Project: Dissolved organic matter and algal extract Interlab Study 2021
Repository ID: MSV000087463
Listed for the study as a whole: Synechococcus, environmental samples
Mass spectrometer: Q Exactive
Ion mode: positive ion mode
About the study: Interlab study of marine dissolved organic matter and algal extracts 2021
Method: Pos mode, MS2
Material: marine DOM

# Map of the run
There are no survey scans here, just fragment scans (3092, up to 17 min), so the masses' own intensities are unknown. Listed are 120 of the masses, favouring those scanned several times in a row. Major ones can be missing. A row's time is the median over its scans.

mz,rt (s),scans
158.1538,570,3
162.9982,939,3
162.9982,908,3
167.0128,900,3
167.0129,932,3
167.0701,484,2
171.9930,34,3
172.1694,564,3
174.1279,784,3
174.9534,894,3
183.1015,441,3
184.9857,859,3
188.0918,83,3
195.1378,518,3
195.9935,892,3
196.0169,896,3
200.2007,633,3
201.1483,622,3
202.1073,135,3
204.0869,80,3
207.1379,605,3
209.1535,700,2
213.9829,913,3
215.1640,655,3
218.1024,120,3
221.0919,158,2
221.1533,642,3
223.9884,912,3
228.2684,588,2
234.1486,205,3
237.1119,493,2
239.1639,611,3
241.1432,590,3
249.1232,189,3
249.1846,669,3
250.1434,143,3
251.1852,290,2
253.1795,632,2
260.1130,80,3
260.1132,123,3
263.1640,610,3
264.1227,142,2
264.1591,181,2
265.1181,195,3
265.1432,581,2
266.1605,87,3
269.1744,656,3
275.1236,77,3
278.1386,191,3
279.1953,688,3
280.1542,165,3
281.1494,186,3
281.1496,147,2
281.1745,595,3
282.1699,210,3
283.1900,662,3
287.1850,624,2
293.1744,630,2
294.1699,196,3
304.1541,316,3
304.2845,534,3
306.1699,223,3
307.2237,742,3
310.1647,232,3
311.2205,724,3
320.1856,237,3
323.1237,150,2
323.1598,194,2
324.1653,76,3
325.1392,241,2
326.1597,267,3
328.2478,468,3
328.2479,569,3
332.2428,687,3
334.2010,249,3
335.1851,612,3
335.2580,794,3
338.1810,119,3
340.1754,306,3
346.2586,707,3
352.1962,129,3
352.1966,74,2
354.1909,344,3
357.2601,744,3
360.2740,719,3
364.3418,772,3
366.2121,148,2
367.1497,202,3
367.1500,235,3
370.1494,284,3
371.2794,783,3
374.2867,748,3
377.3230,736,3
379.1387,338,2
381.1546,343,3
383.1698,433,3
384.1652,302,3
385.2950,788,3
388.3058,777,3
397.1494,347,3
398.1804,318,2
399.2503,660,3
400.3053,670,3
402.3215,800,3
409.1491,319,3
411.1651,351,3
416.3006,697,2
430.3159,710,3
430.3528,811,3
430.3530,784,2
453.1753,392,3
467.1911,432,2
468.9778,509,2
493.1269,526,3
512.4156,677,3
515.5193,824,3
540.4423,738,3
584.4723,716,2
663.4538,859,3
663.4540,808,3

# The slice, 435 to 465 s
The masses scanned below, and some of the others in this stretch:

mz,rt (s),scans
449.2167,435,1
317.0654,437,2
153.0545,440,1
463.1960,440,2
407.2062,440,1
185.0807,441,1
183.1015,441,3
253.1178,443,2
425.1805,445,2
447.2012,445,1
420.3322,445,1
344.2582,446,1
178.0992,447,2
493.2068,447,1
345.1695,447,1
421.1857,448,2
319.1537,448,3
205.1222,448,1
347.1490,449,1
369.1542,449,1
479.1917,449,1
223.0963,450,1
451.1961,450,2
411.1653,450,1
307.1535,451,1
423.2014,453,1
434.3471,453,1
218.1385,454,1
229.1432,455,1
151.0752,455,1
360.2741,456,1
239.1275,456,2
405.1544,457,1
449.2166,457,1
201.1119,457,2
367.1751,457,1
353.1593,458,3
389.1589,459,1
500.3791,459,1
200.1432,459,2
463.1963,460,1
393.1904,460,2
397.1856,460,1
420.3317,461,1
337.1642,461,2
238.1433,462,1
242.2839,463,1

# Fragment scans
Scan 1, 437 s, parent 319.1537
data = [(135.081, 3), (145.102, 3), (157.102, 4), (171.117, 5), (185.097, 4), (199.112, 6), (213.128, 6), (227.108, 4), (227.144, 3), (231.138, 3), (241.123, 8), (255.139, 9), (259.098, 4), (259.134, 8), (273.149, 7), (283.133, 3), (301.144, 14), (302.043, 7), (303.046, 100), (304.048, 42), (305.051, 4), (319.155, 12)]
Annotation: C18H23O5+; most likely C18H22O5 as [M+H]+. No structure assigned.

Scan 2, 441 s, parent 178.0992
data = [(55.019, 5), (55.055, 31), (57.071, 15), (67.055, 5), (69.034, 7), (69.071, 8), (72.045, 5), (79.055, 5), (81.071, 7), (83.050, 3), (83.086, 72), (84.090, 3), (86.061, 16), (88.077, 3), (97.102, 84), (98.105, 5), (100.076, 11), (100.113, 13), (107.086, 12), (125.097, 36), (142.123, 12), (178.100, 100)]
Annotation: Tentatively 8-chlorooctanamide, NC(=O)CCCCCCCCl (C8H16ClNO, [M+H]+).
Structure candidates for C8H16ClNO [M+H]+, most likely first:
- 8-chlorooctanamide, NC(=O)CCCCCCCCl (0.62)
- not listed (0.38)
Peaks:
- 55.019 C3H3O+
- 55.055 C4H7+
- 57.071 C4H9+
- 67.055 C5H7+
- 69.034 C4H5O+
- 69.071 C5H9+
- 72.045 C3H6NO+
- 79.055 C6H7+
- 81.071 C6H9+
- 83.086 C6H11+
- 86.061 C4H8NO+
- 97.102 C7H13+
- 100.076 C5H10NO+
- 100.113 C6H14N+
- 142.123 C8H16NO+
- 178.100 precursor

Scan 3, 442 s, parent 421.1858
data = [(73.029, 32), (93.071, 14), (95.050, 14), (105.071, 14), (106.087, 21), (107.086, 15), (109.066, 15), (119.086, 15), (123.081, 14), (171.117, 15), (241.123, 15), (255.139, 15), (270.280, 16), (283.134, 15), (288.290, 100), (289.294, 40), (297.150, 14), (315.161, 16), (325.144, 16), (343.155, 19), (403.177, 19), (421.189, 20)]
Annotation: C22H29O8+; most likely C22H28O8 as [M+H]+. No structure assigned.
Peaks:
- 73.029 C3H5O2+
- 93.071 C7H9+
- 95.050 C6H7O+
- 105.071 C8H9+
- 107.086 C8H11+
- 109.066 C7H9O+
- 119.086 C9H11+
- 171.117 C13H15+
- 241.123 C16H17O2+
- 255.139 C17H19O2+
- 283.134 C18H19O3+
- 297.150 C19H21O3+
- 315.161 C19H23O4+
- 325.144 C20H21O4+
- 343.155 C20H23O5+
- 403.177 C22H27O7+
- 421.189 precursor

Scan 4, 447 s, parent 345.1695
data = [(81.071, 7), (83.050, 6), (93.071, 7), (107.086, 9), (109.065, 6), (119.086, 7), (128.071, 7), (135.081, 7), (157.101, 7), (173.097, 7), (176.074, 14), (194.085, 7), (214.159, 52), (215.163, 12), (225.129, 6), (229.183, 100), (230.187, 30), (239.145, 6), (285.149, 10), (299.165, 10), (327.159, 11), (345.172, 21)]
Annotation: Ion formula C20H25O5+; adduct and structure open. Possibly formed in the source.

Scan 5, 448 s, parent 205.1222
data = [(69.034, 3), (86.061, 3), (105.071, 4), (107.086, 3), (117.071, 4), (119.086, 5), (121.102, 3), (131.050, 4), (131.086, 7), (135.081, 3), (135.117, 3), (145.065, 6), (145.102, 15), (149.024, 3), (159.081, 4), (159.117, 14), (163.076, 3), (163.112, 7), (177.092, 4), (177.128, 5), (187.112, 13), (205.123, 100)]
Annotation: Ion formula C13H17O2+; adduct and structure open.
Peaks:
- 69.034 C4H5O+
- 105.071 C8H9+
- 107.086 C8H11+
- 117.071 C9H9+
- 119.086 C9H11+
- 131.050 C9H7O+
- 131.086 C10H11+
- 135.117 C10H15+
- 145.065 C10H9O+
- 159.081 C11H11O+
- 159.117 C12H15+
- 163.076 C10H11O2+
- 163.112 C11H15O+
- 177.092 C11H13O2+
- 177.128 C12H17O+
- 187.112 C13H15O+
- 205.123 precursor

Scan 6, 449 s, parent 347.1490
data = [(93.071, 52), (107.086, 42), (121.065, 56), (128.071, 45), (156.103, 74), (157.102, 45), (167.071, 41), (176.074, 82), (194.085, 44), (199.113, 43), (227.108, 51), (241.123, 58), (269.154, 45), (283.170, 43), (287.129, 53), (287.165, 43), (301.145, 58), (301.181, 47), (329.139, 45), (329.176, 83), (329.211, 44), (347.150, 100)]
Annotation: C19H23O6+; most likely C19H22O6 as [M+H]+. No structure assigned.
Peaks:
- 93.071 C7H9+
- 107.086 C8H11+
- 121.065 C8H9O+
- 157.102 C12H13+
- 167.071 C9H11O3+
- 199.113 C14H15O+
- 227.108 C15H15O2+
- 241.123 C16H17O2+
- 269.154 C18H21O2+
- 287.129 C17H19O4+
- 301.145 C18H21O4+
- 329.139 C19H21O5+
- 347.150 precursor

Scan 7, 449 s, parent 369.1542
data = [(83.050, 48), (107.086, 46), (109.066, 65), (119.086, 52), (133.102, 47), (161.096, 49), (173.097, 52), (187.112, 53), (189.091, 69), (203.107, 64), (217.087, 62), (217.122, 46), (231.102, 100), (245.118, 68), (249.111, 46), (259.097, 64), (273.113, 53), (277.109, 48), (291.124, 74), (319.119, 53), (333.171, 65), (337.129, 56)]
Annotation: C18H25O8+; most likely C18H24O8 as [M+H]+. No structure assigned.
Peaks:
- 83.050 C5H7O+
- 107.086 C8H11+
- 109.066 C7H9O+
- 119.086 C9H11+
- 161.096 C11H13O+
- 173.097 C12H13O+
- 187.112 C13H15O+
- 189.091 C12H13O2+
- 203.107 C13H15O2+
- 217.087 C13H13O3+
- 231.102 C14H15O3+
- 245.118 C15H17O3+
- 259.097 C15H15O4+
- 273.113 C16H17O4+
- 277.109 C15H17O5+
- 291.124 C16H19O5+
- 319.119 C17H19O6+
- 337.129 C17H21O7+

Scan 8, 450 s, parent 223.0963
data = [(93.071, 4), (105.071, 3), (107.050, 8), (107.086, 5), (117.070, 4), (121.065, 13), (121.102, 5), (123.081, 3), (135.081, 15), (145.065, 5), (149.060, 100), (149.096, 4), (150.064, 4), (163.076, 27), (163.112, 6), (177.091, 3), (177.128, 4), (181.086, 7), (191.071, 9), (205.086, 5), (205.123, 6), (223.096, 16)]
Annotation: Ion formula C12H15O4+; adduct and structure open.
Peaks:
- 93.071 C7H9+
- 107.050 C7H7O+
- 107.086 C8H11+
- 117.070 C9H9+
- 121.065 C8H9O+
- 145.065 C10H9O+
- 149.060 C9H9O2+
- 163.076 C10H11O2+
- 181.086 C10H13O3+
- 191.071 C11H11O3+
- 205.086 C12H13O3+
- 223.096 precursor

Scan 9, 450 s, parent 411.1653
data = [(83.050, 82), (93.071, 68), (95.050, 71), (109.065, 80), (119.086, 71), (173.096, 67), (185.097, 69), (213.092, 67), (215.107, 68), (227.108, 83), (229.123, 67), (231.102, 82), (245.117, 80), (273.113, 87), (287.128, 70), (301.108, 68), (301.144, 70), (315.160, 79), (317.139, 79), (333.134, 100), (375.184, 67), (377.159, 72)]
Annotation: C20H27O9+; most likely C20H26O9 as [M+H]+. No structure assigned.
Peaks:
- 83.050 C5H7O+
- 93.071 C7H9+
- 95.050 C6H7O+
- 109.065 C7H9O+
- 119.086 C9H11+
- 173.096 C12H13O+
- 185.097 C13H13O+
- 213.092 C14H13O2+
- 215.107 C14H15O2+
- 227.108 C15H15O2+
- 229.123 C15H17O2+
- 231.102 C14H15O3+
- 273.113 C16H17O4+
- 287.128 C17H19O4+
- 301.108 C17H17O5+
- 301.144 C18H21O4+
- 315.160 C19H23O4+
- 317.139 C18H21O5+
- 333.134 C18H21O6+

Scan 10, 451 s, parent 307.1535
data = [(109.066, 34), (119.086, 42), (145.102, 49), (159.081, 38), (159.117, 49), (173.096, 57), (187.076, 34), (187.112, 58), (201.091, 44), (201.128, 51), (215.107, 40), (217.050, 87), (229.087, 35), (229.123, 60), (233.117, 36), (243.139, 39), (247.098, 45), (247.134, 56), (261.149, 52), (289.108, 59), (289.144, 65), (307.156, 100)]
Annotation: C17H23O5+; most likely C17H22O5 as [M+H]+. No structure assigned.
Peaks:
- 109.066 C7H9O+
- 119.086 C9H11+
- 159.081 C11H11O+
- 159.117 C12H15+
- 173.096 C12H13O+
- 187.076 C12H11O2+
- 187.112 C13H15O+
- 201.091 C13H13O2+
- 201.128 C14H17O+
- 215.107 C14H15O2+
- 229.087 C14H13O3+
- 229.123 C15H17O2+
- 243.139 C16H19O2+
- 247.098 C14H15O4+
- 247.134 C15H19O3+
- 261.149 C16H21O3+
- 289.144 C17H21O4+
- 307.156 precursor

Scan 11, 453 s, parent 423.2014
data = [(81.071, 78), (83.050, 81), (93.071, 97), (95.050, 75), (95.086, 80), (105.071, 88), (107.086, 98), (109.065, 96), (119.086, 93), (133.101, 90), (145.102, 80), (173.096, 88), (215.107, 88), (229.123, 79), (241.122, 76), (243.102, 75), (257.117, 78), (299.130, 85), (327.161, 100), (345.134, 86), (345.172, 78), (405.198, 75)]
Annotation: C22H31O8+; most likely C22H30O8 as [M+H]+. No structure assigned.
Peaks:
- 81.071 C6H9+
- 83.050 C5H7O+
- 93.071 C7H9+
- 95.050 C6H7O+
- 95.086 C7H11+
- 105.071 C8H9+
- 107.086 C8H11+
- 109.065 C7H9O+
- 119.086 C9H11+
- 173.096 C12H13O+
- 215.107 C14H15O2+
- 229.123 C15H17O2+
- 243.102 C15H15O3+
- 327.161 C20H23O4+
- 345.134 C19H21O6+
- 345.172 C20H25O5+

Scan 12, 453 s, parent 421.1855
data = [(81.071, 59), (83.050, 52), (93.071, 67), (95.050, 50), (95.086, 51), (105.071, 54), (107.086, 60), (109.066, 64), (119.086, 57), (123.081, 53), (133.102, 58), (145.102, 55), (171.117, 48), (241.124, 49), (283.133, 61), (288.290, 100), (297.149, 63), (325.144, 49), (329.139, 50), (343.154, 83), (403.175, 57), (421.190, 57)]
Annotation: C22H29O8+; most likely C22H28O8 as [M+H]+. No structure assigned.
Peaks:
- 81.071 C6H9+
- 83.050 C5H7O+
- 93.071 C7H9+
- 95.050 C6H7O+
- 95.086 C7H11+
- 105.071 C8H9+
- 107.086 C8H11+
- 109.066 C7H9O+
- 119.086 C9H11+
- 171.117 C13H15+
- 241.124 C16H17O2+
- 283.133 C18H19O3+
- 297.149 C19H21O3+
- 325.144 C20H21O4+
- 329.139 C19H21O5+
- 343.154 C20H23O5+
- 421.190 precursor

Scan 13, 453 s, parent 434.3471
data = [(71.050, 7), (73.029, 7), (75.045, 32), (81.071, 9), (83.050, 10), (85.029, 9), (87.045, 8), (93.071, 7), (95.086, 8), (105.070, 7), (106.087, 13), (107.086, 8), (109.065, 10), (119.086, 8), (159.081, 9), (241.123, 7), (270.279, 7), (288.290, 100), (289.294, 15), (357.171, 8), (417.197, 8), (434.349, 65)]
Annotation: Precursor loses C6H10O4 to 288.290. Formula candidates: C23H48NO6+ 0.76. If C23H48NO6+: fragments: 288.290 C17H38NO2+, 270.279 C17H36NO+, 159.081 C11H11O+, 119.086 C9H11+, 109.065 C7H9O+, 107.086 C8H11+, 105.070 C8H9+, 95.086 C7H11+, 93.071 C7H9+, 87.045 C4H7O2+, 85.029 C4H5O2+, 83.050 C5H7O+, 81.071 C6H9+, 75.045 C3H7O2+, 73.029 C3H5O2+, 71.050 C4H7O+. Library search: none.

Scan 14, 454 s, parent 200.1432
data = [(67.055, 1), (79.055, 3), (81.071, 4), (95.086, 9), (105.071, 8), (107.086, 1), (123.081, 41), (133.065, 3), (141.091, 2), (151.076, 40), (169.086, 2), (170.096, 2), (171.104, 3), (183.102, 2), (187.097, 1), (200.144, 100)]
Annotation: Ion formula C14H18N+; adduct and structure open.

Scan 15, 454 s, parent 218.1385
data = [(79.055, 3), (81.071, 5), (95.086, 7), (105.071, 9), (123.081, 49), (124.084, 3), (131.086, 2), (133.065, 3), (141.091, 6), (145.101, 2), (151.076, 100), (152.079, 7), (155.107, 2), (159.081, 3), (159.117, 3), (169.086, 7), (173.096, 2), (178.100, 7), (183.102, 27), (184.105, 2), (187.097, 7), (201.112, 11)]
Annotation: Ion formula C10H20NO4+; adduct and structure open.
Peaks:
- 81.071 C6H9+
- 95.086 C7H11+
- 105.071 C8H9+
- 141.091 C8H13O2+
- 151.076 C9H11O2+
- 169.086 C9H13O3+
- 183.102 C10H15O3+
- 187.097 C9H15O4+

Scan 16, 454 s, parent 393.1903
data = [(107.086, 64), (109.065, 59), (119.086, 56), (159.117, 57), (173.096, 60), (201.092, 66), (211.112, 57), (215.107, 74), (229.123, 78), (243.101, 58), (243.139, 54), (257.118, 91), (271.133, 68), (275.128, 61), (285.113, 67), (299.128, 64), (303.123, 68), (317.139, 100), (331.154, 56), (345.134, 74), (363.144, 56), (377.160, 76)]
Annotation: Tentative composition C21H29O7+.
Peaks:
- 107.086 C8H11+
- 109.065 C7H9O+
- 119.086 C9H11+
- 159.117 C12H15+
- 173.096 C12H13O+
- 201.092 C13H13O2+
- 211.112 C15H15O+
- 215.107 C14H15O2+
- 229.123 C15H17O2+
- 243.139 C16H19O2+
- 257.118 C16H17O3+
- 271.133 C17H19O3+
- 275.128 C16H19O4+
- 299.128 C18H19O4+
- 303.123 C17H19O5+
- 317.139 C18H21O5+
- 331.154 C19H23O5+
- 345.134 C19H21O6+
- 363.144 C19H23O7+
- 377.160 C20H25O7+

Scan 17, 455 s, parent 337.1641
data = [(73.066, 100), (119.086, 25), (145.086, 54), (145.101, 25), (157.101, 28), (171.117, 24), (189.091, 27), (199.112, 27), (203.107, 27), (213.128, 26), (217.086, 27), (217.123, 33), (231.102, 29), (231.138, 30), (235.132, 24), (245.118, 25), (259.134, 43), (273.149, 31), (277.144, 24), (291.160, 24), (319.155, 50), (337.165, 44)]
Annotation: C18H25O6+; most likely C18H24O6 as [M+H]+. No structure assigned.
Peaks:
- 73.066 C4H9O+
- 119.086 C9H11+
- 157.101 C12H13+
- 171.117 C13H15+
- 189.091 C12H13O2+
- 199.112 C14H15O+
- 203.107 C13H15O2+
- 213.128 C15H17O+
- 217.086 C13H13O3+
- 217.123 C14H17O2+
- 231.102 C14H15O3+
- 245.118 C15H17O3+
- 259.134 C16H19O3+
- 273.149 C17H21O3+
- 277.144 C16H21O4+
- 291.160 C17H23O4+
- 319.155 C18H23O5+
- 337.165 precursor

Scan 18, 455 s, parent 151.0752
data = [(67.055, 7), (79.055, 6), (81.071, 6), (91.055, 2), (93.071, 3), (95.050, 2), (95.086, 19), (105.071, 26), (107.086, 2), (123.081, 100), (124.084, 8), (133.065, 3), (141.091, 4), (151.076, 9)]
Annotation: Ion formula C9H11O2+; adduct and structure open.
Peaks:
- 67.055 C5H7+
- 79.055 C6H7+
- 81.071 C6H9+
- 95.086 C7H11+
- 105.071 C8H9+
- 151.076 precursor

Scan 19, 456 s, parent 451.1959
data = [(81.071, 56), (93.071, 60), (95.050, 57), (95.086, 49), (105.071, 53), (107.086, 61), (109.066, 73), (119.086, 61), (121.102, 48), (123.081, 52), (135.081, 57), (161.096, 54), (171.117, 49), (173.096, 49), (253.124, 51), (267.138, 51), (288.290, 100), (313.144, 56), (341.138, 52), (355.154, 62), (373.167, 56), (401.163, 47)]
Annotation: C23H31O9+; most likely C23H30O9 as [M+H]+. No structure assigned.
Peaks:
- 81.071 C6H9+
- 93.071 C7H9+
- 95.050 C6H7O+
- 95.086 C7H11+
- 105.071 C8H9+
- 107.086 C8H11+
- 109.066 C7H9O+
- 119.086 C9H11+
- 161.096 C11H13O+
- 171.117 C13H15+
- 173.096 C12H13O+
- 253.124 C17H17O2+
- 267.138 C18H19O2+
- 313.144 C19H21O4+
- 355.154 C21H23O5+
- 373.167 C21H25O6+
- 401.163 C22H25O7+

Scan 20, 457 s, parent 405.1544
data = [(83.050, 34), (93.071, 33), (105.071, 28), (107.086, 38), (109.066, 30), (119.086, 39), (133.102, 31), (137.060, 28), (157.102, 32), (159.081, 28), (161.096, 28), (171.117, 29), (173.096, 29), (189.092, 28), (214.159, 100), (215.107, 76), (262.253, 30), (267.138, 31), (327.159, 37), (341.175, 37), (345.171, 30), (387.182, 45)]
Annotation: Ion formula C21H25O8+; adduct and structure open. Possibly formed in the source.
Peaks:
- 83.050 C5H7O+
- 93.071 C7H9+
- 105.071 C8H9+
- 107.086 C8H11+
- 109.066 C7H9O+
- 119.086 C9H11+
- 137.060 C8H9O2+
- 157.102 C12H13+
- 159.081 C11H11O+
- 161.096 C11H13O+
- 171.117 C13H15+
- 173.096 C12H13O+
- 189.092 C12H13O2+
- 215.107 C14H15O2+
- 267.138 C18H19O2+

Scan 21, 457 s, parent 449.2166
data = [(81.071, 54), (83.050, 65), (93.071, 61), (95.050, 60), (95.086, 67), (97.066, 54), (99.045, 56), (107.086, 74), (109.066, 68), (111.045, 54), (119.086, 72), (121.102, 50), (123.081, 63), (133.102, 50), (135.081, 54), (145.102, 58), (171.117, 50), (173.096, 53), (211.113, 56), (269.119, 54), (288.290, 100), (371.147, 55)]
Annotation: C24H33O8+; most likely C24H32O8 as [M+H]+. No structure assigned.
Peaks:
- 81.071 C6H9+
- 83.050 C5H7O+
- 93.071 C7H9+
- 95.050 C6H7O+
- 95.086 C7H11+
- 97.066 C6H9O+
- 99.045 C5H7O2+
- 107.086 C8H11+
- 109.066 C7H9O+
- 111.045 C6H7O2+
- 119.086 C9H11+
- 171.117 C13H15+
- 173.096 C12H13O+
- 211.113 C15H15O+
- 269.119 C17H17O3+

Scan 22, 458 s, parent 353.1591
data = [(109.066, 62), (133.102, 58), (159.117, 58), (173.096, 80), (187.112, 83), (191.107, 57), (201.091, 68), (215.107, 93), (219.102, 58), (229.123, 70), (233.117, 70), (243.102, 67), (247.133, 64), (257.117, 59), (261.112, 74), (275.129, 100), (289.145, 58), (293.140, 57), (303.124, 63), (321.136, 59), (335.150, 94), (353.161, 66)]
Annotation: C18H25O7+; most likely C18H24O7 as [M+H]+. No structure assigned.
Peaks:
- 109.066 C7H9O+
- 159.117 C12H15+
- 173.096 C12H13O+
- 187.112 C13H15O+
- 191.107 C12H15O2+
- 201.091 C13H13O2+
- 215.107 C14H15O2+
- 219.102 C13H15O3+
- 229.123 C15H17O2+
- 243.102 C15H15O3+
- 275.129 C16H19O4+
- 289.145 C17H21O4+
- 293.140 C16H21O5+
- 303.124 C17H19O5+
- 321.136 C17H21O6+
- 335.150 C18H23O6+
- 353.161 precursor

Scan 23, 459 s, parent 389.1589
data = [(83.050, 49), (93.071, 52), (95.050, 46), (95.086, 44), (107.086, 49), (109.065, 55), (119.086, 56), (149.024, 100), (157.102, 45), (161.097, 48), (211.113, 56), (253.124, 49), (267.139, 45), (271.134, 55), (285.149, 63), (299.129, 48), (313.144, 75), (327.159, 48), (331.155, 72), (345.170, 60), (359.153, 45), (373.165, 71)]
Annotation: Tentative composition C21H25O7+.
Peaks:
- 83.050 C5H7O+
- 93.071 C7H9+
- 95.050 C6H7O+
- 95.086 C7H11+
- 107.086 C8H11+
- 109.065 C7H9O+
- 119.086 C9H11+
- 149.024 C8H5O3+
- 157.102 C12H13+
- 161.097 C11H13O+
- 211.113 C15H15O+
- 253.124 C17H17O2+
- 267.139 C18H19O2+
- 271.134 C17H19O3+
- 285.149 C18H21O3+
- 299.129 C18H19O4+
- 313.144 C19H21O4+
- 327.159 C20H23O4+
- 331.155 C19H23O5+
- 345.170 C20H25O5+

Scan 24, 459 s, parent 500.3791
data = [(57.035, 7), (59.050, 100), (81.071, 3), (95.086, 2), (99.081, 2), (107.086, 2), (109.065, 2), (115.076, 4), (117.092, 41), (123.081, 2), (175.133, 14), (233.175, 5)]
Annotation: Tentatively PPG (8), CC(O)COC(C)COC(C)COC(C)COC(C)COC(C)COC(C)COC(C)CO (C24H50O9, [M+NH4]+). Class: Organooxygen compounds.
Structure candidates for C24H50O9 [M+NH4]+, most likely first:
- PPG (8), CC(O)COC(C)COC(C)COC(C)COC(C)COC(C)COC(C)COC(C)CO (0.70)
- CC(O)COC(C)COC(C)COC(C)COCC(C)OCC(C)OCC(C)OCC(C)O (0.06)
- not listed (0.24)
Peaks:
- 57.035 C3H5O+
- 59.050 C3H7O+
- 117.092 C6H13O2+
- 175.133 C9H19O3+
- 233.175 C12H25O4+

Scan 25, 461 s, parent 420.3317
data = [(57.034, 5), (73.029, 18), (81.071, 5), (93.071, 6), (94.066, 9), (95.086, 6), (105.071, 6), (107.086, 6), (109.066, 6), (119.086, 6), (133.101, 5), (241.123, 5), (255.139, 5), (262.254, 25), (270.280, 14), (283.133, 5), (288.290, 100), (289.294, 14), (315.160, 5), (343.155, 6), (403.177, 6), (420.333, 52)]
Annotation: Precursor loses C5H8O4 to 288.290. Formula candidates: C22H46NO6+ 0.57. If C22H46NO6+: peaks explained: 288.290 C17H38NO2+, 270.280 C17H36NO+, 119.086 C9H11+, 109.066 C7H9O+, 107.086 C8H11+, 105.071 C8H9+, 95.086 C7H11+, 93.071 C7H9+, 81.071 C6H9+, 73.029 C3H5O2+, 57.034 C3H5O+. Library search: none.

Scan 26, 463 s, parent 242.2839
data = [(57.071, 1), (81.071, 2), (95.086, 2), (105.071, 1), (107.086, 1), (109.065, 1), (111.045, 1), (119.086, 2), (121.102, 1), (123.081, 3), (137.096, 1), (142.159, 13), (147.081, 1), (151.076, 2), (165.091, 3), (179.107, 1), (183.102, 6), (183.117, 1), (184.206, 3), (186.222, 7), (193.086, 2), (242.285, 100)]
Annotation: [M]+ of C16H36N; a weak lead is Tetrabutylammonium, CCCC[N+](CCCC)(CCCC)CCCC or something close to it.

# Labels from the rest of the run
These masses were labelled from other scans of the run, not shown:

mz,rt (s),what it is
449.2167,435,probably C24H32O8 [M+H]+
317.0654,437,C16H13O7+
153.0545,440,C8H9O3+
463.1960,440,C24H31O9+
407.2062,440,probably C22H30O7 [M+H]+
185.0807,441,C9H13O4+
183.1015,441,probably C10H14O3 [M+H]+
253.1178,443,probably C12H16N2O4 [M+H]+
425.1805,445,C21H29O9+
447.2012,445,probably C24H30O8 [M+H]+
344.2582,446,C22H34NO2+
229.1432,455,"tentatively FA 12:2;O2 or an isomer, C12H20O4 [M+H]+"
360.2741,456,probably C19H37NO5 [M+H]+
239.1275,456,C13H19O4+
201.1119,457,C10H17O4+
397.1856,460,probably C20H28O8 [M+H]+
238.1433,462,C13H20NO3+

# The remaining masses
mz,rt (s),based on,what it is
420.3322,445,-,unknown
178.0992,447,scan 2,"tentatively 8-chlorooctanamide, C8H16ClNO [M+H]+"
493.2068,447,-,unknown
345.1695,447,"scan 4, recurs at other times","probably C20H25O5+ (perhaps background, or a peak's tail)"
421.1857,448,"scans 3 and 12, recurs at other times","probably C22H28O8 [M+H]+ (perhaps background, or a peak's tail)"
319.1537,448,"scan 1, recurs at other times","probably C18H22O5 [M+H]+ (perhaps background, or a peak's tail)"
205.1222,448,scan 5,C13H17O2+
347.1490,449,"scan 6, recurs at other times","probably C19H22O6 [M+H]+ (perhaps background, or a peak's tail)"
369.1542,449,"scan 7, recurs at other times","probably C18H24O8 [M+H]+ (perhaps background, or a peak's tail)"
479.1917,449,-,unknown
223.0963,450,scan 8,C12H15O4+
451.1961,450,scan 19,probably C23H30O9 [M+H]+
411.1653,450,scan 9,probably C20H26O9 [M+H]+
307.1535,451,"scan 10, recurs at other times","probably C17H22O5 [M+H]+ (perhaps background, or a peak's tail)"
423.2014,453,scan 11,probably C22H30O8 [M+H]+
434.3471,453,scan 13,unknown
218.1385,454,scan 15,C10H20NO4+
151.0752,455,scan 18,C9H11O2+
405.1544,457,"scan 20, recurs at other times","probably C21H25O8+ (perhaps background, or a peak's tail)"
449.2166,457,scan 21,probably C24H32O8 [M+H]+
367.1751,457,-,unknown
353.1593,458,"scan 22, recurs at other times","probably C18H24O7 [M+H]+ (perhaps background, or a peak's tail)"
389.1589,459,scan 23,tentatively C21H25O7+
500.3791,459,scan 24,"tentatively PPG (8), C24H50O9 [M+NH4]+, usually a lab contaminant"
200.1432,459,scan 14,probably C14H18N+
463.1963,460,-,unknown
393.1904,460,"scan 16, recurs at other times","tentatively C21H29O7+ (perhaps background, or a peak's tail)"
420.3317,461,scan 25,unknown
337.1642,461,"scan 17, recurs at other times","probably C18H24O6 [M+H]+ (perhaps background, or a peak's tail)"
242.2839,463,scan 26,"tentatively Tetrabutylammonium or an isomer, C16H36N [M]+, usually a lab contaminant"